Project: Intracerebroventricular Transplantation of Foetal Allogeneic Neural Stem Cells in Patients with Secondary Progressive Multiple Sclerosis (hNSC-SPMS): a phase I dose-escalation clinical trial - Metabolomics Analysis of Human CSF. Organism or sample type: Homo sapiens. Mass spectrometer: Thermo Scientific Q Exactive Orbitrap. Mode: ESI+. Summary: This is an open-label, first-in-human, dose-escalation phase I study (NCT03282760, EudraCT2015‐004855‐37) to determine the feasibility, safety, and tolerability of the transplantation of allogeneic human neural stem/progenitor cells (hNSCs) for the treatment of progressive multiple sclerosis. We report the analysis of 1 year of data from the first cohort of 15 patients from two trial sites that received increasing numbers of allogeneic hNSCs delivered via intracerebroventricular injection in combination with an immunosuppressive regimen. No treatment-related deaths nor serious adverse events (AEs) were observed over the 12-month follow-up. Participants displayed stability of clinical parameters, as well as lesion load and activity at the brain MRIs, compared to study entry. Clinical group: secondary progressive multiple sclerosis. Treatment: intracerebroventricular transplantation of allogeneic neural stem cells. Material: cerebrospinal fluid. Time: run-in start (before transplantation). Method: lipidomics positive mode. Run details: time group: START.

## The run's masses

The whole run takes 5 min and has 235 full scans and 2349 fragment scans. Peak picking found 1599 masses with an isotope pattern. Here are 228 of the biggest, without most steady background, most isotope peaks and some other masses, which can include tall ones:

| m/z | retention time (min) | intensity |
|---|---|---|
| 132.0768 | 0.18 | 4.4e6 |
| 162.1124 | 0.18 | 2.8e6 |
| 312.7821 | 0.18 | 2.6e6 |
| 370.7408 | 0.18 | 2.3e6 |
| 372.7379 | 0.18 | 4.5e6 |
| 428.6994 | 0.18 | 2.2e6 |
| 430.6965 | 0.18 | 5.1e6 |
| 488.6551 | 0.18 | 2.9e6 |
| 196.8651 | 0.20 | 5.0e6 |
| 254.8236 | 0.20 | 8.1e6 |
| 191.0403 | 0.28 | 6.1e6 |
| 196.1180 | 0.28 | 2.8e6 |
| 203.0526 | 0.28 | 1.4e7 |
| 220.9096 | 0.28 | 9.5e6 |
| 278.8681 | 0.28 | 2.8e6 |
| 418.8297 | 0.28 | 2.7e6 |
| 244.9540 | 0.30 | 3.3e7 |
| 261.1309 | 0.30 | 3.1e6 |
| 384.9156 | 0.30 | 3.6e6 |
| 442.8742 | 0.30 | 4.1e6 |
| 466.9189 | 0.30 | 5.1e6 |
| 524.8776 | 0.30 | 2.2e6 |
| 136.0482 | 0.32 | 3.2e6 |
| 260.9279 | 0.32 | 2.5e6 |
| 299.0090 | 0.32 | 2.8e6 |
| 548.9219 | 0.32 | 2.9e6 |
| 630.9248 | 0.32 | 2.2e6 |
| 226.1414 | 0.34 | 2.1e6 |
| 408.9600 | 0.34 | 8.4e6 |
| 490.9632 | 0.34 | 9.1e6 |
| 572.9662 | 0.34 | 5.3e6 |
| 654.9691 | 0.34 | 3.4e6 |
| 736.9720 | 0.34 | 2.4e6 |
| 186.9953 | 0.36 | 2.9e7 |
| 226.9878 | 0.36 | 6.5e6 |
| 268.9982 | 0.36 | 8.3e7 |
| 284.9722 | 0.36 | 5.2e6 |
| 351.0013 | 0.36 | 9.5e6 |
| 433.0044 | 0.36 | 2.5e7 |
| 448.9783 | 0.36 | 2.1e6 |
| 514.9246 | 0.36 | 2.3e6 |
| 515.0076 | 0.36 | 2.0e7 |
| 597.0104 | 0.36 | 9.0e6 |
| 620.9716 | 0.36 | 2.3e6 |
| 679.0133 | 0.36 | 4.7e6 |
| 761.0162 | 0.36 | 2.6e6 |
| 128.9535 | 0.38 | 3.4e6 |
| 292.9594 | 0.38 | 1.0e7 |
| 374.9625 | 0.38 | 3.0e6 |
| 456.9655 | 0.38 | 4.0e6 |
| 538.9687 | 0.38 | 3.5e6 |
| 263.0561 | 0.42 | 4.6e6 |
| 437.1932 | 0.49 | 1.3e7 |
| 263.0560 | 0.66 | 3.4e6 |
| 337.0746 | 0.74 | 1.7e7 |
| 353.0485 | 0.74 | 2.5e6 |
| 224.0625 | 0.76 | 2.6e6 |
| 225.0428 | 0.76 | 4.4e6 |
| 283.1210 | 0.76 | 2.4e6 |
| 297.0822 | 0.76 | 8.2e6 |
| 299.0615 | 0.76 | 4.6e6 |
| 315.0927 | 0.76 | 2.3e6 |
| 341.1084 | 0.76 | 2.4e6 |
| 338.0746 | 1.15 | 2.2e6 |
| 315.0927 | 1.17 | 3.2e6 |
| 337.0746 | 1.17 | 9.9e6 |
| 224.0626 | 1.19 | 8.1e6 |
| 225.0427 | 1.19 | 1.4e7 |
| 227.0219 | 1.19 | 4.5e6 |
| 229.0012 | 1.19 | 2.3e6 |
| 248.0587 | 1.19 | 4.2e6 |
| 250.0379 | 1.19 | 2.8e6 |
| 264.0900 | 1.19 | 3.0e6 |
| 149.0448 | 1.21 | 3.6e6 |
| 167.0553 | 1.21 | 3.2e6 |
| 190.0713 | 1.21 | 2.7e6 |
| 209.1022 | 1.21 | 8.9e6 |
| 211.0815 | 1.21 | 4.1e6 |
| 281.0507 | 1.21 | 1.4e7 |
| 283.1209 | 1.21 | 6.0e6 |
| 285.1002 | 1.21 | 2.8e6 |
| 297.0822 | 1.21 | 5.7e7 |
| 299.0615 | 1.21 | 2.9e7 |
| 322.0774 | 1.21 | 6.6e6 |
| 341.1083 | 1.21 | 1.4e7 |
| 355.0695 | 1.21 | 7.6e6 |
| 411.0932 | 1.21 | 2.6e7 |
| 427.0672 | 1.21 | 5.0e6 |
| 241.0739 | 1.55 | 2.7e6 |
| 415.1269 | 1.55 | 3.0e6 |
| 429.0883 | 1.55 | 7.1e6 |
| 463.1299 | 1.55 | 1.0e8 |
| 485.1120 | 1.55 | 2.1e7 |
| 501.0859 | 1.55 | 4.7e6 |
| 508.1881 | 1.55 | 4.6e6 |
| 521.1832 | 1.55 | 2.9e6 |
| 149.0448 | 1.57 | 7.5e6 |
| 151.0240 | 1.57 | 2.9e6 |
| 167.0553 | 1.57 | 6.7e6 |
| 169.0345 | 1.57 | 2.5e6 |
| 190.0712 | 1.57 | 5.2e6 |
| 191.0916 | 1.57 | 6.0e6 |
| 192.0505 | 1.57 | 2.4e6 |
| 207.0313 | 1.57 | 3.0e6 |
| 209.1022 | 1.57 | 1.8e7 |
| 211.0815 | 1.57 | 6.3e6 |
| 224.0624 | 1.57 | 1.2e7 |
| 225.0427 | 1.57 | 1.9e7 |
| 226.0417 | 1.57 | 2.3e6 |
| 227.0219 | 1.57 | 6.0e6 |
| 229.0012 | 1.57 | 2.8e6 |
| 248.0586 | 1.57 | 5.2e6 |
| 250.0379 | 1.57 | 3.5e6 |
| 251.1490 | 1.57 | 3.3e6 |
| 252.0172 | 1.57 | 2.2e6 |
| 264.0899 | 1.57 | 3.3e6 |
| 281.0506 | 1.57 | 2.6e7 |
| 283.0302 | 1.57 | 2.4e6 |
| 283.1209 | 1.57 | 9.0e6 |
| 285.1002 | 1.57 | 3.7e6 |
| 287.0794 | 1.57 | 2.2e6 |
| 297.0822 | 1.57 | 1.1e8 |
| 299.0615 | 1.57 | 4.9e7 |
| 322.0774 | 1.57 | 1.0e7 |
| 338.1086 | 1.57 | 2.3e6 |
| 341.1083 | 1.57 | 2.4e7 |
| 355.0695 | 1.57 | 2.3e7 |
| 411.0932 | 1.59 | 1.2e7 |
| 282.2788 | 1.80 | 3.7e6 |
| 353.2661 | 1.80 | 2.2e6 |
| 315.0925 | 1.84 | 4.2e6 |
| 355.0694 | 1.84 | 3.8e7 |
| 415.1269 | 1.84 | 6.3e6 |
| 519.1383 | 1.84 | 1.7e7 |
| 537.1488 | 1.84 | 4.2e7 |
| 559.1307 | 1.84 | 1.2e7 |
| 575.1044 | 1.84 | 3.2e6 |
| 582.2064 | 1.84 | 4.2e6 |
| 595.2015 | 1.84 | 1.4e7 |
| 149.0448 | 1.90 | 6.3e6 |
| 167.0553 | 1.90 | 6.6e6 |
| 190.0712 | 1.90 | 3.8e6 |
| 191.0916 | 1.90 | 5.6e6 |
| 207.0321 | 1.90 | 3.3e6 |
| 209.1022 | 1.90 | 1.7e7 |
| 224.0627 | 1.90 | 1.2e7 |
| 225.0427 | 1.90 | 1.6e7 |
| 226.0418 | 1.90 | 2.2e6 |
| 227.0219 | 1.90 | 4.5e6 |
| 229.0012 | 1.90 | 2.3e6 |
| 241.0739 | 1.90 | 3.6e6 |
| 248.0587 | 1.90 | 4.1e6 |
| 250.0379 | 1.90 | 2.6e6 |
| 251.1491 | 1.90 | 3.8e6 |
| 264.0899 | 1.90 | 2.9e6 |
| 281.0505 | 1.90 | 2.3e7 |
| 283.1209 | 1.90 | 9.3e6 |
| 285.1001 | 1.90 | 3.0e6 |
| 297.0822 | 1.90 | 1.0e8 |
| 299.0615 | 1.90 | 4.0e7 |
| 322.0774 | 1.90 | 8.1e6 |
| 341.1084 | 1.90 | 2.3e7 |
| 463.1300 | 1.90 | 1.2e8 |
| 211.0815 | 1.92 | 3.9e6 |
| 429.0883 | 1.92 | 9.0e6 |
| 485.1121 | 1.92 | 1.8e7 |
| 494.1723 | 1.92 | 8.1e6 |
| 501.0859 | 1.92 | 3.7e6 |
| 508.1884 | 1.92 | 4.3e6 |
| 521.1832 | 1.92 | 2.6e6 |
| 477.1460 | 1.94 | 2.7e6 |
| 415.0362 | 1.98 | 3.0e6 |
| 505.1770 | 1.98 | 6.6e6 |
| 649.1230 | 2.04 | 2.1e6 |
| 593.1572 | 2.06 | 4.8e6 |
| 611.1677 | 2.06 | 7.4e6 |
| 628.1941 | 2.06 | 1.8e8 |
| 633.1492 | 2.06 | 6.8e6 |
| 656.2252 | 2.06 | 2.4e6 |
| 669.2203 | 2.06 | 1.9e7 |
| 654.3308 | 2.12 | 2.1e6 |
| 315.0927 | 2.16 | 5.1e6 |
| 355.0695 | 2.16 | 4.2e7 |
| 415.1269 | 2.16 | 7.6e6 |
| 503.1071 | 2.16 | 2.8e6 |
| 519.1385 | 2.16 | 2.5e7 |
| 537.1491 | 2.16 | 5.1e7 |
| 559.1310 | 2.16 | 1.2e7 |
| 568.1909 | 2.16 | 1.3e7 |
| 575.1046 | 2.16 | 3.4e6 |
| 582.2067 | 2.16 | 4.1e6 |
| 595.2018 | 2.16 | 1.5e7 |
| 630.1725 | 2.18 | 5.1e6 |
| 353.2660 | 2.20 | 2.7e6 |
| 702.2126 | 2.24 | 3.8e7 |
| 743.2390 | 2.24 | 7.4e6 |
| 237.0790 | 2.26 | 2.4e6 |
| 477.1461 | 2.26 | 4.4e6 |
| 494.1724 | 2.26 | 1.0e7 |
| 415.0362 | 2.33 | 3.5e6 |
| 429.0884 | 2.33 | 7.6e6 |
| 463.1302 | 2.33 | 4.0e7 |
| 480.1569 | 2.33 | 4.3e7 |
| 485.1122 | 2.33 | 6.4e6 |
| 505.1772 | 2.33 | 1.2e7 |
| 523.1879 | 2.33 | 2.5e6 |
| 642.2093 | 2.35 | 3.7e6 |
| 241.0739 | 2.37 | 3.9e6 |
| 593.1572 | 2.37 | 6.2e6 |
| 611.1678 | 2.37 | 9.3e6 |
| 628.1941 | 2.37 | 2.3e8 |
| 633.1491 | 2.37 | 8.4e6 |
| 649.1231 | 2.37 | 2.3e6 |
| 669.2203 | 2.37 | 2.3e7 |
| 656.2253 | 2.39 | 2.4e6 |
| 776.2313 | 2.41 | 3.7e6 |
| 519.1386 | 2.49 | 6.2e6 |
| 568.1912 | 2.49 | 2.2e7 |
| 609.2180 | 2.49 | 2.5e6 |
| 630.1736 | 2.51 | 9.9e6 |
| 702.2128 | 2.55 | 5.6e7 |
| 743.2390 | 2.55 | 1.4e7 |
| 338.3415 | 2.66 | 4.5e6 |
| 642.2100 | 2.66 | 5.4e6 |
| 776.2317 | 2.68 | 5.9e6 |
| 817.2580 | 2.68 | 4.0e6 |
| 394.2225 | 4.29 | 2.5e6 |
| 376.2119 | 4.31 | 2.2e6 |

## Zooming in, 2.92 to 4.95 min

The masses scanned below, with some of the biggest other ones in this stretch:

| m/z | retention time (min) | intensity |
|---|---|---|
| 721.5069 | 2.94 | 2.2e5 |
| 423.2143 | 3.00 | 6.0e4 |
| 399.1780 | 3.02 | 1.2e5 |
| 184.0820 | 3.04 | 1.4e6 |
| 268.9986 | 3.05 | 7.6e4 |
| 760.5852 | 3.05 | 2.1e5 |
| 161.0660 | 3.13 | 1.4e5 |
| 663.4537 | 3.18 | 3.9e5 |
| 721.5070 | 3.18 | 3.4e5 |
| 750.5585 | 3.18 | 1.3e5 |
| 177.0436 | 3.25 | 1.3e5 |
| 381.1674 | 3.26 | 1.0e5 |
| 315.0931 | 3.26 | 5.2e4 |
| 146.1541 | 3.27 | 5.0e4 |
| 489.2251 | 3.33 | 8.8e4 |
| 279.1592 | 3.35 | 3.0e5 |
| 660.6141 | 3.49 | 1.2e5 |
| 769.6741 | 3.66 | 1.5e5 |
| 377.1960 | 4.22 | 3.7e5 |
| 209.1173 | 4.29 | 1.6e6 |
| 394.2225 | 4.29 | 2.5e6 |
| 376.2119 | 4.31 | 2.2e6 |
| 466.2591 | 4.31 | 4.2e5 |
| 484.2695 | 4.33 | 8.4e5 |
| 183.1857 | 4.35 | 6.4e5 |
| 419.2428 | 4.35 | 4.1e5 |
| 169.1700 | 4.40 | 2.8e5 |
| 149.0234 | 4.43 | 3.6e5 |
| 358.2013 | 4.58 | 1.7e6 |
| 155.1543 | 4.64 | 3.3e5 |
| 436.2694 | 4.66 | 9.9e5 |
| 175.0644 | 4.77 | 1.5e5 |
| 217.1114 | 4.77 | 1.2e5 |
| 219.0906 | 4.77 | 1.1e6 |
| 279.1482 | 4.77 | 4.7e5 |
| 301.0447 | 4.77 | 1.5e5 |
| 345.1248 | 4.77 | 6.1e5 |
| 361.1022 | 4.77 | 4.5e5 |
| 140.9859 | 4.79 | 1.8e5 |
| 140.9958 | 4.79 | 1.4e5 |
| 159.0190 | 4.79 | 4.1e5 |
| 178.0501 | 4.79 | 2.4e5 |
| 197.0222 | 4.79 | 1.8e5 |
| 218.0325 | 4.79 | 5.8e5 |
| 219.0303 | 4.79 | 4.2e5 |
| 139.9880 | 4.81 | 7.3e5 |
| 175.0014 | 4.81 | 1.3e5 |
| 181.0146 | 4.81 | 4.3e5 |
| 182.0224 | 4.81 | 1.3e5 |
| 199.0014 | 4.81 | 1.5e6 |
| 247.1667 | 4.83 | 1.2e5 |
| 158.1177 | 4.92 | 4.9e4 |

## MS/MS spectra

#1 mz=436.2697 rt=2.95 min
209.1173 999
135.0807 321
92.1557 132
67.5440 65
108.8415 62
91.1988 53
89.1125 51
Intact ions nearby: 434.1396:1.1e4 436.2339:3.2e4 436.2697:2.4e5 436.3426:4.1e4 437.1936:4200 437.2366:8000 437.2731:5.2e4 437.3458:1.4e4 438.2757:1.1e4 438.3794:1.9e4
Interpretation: Tentative composition C24H38NO6+.
Fragment ions:
135.0807 C9H11O+
209.1173 C12H17O3+

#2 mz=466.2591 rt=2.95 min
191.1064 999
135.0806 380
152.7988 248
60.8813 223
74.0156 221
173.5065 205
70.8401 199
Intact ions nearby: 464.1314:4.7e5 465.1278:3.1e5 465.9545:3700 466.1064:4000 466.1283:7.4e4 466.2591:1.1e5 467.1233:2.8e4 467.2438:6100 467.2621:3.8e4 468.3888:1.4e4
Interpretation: Tentative composition C28H36NO5+.
Fragment ions:
135.0806 C9H11O+
191.1064 C12H15O2+

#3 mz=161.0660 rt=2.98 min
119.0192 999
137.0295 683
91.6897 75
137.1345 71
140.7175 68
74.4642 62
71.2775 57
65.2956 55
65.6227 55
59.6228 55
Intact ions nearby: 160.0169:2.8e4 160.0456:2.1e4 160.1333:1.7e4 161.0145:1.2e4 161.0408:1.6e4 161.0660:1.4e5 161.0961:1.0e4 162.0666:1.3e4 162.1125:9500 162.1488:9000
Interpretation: Likely magnesium adduct ion: MgC5H13O4+. This scan alone may not settle the call.

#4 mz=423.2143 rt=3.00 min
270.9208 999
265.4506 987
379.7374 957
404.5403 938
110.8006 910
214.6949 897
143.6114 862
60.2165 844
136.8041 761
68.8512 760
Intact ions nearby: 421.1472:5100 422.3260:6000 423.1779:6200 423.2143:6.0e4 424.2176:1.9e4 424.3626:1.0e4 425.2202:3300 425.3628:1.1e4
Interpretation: Tentative composition C24H32NaO5+. This ion alone may not settle the call. Much of the strong signal is not assigned to this ion.

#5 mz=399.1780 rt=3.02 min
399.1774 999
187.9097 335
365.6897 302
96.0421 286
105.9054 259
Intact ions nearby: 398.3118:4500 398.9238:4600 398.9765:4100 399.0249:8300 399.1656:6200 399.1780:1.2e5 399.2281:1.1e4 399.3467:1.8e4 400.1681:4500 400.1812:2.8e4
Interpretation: Composition C21H28NaO6+; not identified further. This ion alone may not settle the call.

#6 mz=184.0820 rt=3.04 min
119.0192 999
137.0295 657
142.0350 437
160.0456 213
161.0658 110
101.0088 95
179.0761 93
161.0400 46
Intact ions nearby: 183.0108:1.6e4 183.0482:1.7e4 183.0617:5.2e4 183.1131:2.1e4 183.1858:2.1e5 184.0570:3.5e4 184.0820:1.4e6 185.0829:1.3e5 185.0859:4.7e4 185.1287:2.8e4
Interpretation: Likely magnesium adduct ion: MgC7H14NO3+.

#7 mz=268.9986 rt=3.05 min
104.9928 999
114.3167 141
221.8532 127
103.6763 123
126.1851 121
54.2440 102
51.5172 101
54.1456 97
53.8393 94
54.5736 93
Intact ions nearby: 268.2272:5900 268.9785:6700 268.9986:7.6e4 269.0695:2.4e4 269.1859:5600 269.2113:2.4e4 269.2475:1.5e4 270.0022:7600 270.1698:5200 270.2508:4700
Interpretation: Likely salt cluster ion: C6H9O6Na4+. This scan alone may not settle the call. The spectrum may be mixed.

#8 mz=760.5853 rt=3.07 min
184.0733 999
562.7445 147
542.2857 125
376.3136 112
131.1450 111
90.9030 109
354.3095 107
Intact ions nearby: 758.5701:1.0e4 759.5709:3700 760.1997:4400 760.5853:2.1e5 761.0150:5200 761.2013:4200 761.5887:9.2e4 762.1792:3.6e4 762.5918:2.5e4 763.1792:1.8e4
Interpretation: [M+H]+ of PC 34:1, C42H82NO8P (rule-based lipid annotation).
Fragment ions:
184.0733 C5H15NO4P+

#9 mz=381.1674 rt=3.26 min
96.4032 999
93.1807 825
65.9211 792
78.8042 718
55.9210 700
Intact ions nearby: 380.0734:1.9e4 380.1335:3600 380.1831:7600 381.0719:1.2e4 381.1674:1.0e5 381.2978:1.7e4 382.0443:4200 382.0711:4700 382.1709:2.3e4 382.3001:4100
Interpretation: Composition C21H26NaO5+; not identified further. This ion alone may not settle the call. Much of the strong signal is not assigned to this ion.

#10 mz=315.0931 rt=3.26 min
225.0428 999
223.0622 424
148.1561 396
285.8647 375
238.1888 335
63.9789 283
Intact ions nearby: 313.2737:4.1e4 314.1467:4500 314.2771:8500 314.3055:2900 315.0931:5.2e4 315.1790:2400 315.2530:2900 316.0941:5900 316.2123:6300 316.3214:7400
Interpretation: Likely siloxane background ion. This scan alone may not settle the call.

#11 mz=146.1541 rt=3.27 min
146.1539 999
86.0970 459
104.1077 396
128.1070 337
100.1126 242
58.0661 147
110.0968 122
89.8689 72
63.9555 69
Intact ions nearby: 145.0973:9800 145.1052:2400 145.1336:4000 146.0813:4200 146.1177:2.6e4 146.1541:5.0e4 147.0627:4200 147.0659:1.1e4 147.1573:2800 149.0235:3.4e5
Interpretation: Ion C8H20NO+, likely [M+H]+ of C8H19NO; structure open.
Fragment ions:
58.0661 C3H8N+ (loss of C5H12O)
86.0970 C5H12N+ (loss of C3H8O)
100.1126 C6H14N+ (loss of C2H6O)
104.1077 C5H14NO+ (loss of C3H6)
146.1539 precursor

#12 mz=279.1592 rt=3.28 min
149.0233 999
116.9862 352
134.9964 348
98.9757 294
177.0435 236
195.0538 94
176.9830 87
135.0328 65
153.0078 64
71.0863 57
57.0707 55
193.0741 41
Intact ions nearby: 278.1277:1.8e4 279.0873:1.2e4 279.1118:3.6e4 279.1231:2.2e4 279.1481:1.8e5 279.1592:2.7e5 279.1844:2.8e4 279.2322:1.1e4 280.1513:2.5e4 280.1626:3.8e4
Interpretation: Tentative composition C16H23O4+. This spectrum alone may not be enough to confirm it. Much of the strong signal is not assigned to this ion. The spectrum may be mixed.

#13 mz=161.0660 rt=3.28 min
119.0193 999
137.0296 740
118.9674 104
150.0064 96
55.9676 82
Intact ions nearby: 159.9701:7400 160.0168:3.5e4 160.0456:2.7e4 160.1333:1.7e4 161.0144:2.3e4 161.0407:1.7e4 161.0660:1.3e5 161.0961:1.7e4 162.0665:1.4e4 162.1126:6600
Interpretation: Likely magnesium adduct ion: MgC5H13O4+. This scan alone may not settle the call.

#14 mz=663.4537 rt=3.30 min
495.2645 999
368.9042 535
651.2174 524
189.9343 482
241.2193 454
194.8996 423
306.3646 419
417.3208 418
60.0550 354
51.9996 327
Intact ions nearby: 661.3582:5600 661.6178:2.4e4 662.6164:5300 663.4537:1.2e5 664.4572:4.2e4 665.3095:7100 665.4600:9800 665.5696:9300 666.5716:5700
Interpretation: Composition C42H64O4P+; not identified further. This scan alone may not settle the call. Much of the strong signal is not assigned to this ion.

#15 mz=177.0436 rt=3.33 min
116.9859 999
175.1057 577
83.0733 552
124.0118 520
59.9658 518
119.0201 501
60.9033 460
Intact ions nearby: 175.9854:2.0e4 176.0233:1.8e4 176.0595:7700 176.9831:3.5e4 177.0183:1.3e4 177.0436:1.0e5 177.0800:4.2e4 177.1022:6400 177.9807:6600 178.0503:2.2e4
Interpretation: Likely calcium adduct ion: CaC5H13O4+. This scan alone may not settle the call. The spectrum may be mixed.

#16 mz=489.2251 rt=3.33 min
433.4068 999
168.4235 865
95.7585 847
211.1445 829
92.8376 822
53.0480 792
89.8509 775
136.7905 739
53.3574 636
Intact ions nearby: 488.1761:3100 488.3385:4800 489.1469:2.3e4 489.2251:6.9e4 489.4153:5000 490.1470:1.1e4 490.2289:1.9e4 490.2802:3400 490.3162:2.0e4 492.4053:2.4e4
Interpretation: Composition C28H34NaO6+; not identified further. This ion alone may not settle the call. Much of the strong signal is not assigned to this ion.

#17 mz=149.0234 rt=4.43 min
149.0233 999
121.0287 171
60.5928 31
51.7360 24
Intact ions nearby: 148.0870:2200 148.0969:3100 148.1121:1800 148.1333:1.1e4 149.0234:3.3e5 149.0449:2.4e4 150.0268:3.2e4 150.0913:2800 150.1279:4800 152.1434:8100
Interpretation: Composition C8H5O3+; not identified further. This scan alone may not settle the call.
Fragment ions:
121.0287 C7H5O2+ (loss of CO)
149.0233 precursor

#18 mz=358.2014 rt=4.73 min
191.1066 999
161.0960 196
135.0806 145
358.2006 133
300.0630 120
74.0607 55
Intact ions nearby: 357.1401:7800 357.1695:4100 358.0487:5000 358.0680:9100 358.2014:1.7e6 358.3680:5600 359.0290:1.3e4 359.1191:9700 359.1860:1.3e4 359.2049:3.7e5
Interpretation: Composition C21H28NO4+; not identified further. Likely class: Benzene and substituted derivatives.
Fragment ions:
135.0806 C9H11O+
161.0960 C11H13O+
191.1066 C12H15O2+
358.2006 precursor

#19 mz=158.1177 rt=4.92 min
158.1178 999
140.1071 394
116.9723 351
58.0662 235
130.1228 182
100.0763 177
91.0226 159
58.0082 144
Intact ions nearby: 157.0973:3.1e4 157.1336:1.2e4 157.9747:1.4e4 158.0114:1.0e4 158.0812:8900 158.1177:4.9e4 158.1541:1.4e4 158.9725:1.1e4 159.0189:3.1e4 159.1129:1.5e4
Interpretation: Composition C8H16NO2+; not identified further.
Fragment ions:
58.0662 C3H8N+
100.0763 C5H10NO+ (loss of C3H6O)
130.1228 C7H16NO+ (loss of CO)
140.1071 C8H14NO+ (loss of H2O)
158.1178 precursor

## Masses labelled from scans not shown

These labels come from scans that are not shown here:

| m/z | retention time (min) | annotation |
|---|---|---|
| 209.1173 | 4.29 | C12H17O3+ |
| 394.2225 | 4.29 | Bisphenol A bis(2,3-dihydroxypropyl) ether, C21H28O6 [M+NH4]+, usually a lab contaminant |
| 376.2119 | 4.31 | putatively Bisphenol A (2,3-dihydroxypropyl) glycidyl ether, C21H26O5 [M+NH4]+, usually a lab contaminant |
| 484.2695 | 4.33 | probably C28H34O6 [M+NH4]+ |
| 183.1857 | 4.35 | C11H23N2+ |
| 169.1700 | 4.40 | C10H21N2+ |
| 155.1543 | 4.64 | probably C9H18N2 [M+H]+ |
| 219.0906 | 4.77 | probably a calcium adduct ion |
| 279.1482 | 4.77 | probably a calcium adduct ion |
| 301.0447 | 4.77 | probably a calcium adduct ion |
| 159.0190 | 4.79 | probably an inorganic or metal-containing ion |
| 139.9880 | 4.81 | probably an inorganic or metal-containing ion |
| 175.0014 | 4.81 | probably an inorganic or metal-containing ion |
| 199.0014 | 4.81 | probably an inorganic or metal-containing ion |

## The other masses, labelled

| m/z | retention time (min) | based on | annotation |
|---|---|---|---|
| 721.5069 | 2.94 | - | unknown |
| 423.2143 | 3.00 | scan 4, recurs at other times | tentatively C24H32NaO5+ (the spectrum may be mixed) (perhaps background, or a peak's tail) |
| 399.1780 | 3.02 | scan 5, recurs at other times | probably C21H28NaO6+ (perhaps background, or a peak's tail) |
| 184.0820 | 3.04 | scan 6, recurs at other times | probably a magnesium adduct ion (perhaps background, or a peak's tail) |
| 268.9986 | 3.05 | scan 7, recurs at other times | probably a salt cluster ion (perhaps background, or a peak's tail) |
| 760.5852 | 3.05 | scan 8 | PC 34:1, C42H82NO8P [M+H]+ |
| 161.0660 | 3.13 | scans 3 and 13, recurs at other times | probably a magnesium adduct ion (perhaps background, or a peak's tail) |
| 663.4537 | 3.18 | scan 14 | probably C42H64O4P+ (the spectrum may be mixed) |
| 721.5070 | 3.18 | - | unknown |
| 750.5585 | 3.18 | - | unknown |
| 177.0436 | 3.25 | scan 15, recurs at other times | probably a calcium adduct ion (perhaps background, or a peak's tail) |
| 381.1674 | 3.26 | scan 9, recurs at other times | probably C21H26NaO5+ (the spectrum may be mixed) (perhaps background, or a peak's tail) |
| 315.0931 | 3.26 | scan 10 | probably a siloxane background ion |
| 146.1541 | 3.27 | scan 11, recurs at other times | probably C8H19NO [M+H]+ (perhaps background, or a peak's tail) |
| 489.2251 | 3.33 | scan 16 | probably C28H34NaO6+ (the spectrum may be mixed) |
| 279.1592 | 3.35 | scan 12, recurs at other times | tentatively C16H23O4+ (the spectrum may be mixed) (perhaps background, or a peak's tail) |
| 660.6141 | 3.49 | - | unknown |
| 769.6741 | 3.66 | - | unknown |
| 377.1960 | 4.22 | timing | probably [M+H]+ of the molecule that gives 394.2225 (Bisphenol A bis(2,3-dihydroxypropyl) ether), usually a lab contaminant |
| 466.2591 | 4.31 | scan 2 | tentatively C28H36NO5+ |
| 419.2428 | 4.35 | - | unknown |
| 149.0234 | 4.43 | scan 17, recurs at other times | probably C8H5O3+ (perhaps background, or a peak's tail) |
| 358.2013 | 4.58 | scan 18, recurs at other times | C21H28NO4+ (perhaps background, or a peak's tail) |
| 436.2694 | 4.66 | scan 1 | tentatively C24H38NO6+ |
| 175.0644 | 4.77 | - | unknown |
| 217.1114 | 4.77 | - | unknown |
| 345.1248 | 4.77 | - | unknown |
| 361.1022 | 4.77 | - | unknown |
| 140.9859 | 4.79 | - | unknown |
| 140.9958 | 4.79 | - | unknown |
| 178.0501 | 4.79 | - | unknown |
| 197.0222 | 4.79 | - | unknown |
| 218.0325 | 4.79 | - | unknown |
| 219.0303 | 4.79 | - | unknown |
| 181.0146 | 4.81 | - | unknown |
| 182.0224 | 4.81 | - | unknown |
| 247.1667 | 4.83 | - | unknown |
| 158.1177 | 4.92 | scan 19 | C8H16NO2+ |

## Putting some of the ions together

- At 4.29 min, 2 masses probably come from one molecule, Bisphenol A bis(2,3-dihydroxypropyl) ether (C21H28O6), usually a lab contaminant: 394.2225 [M+NH4]+ and 377.1960 [M+H]+.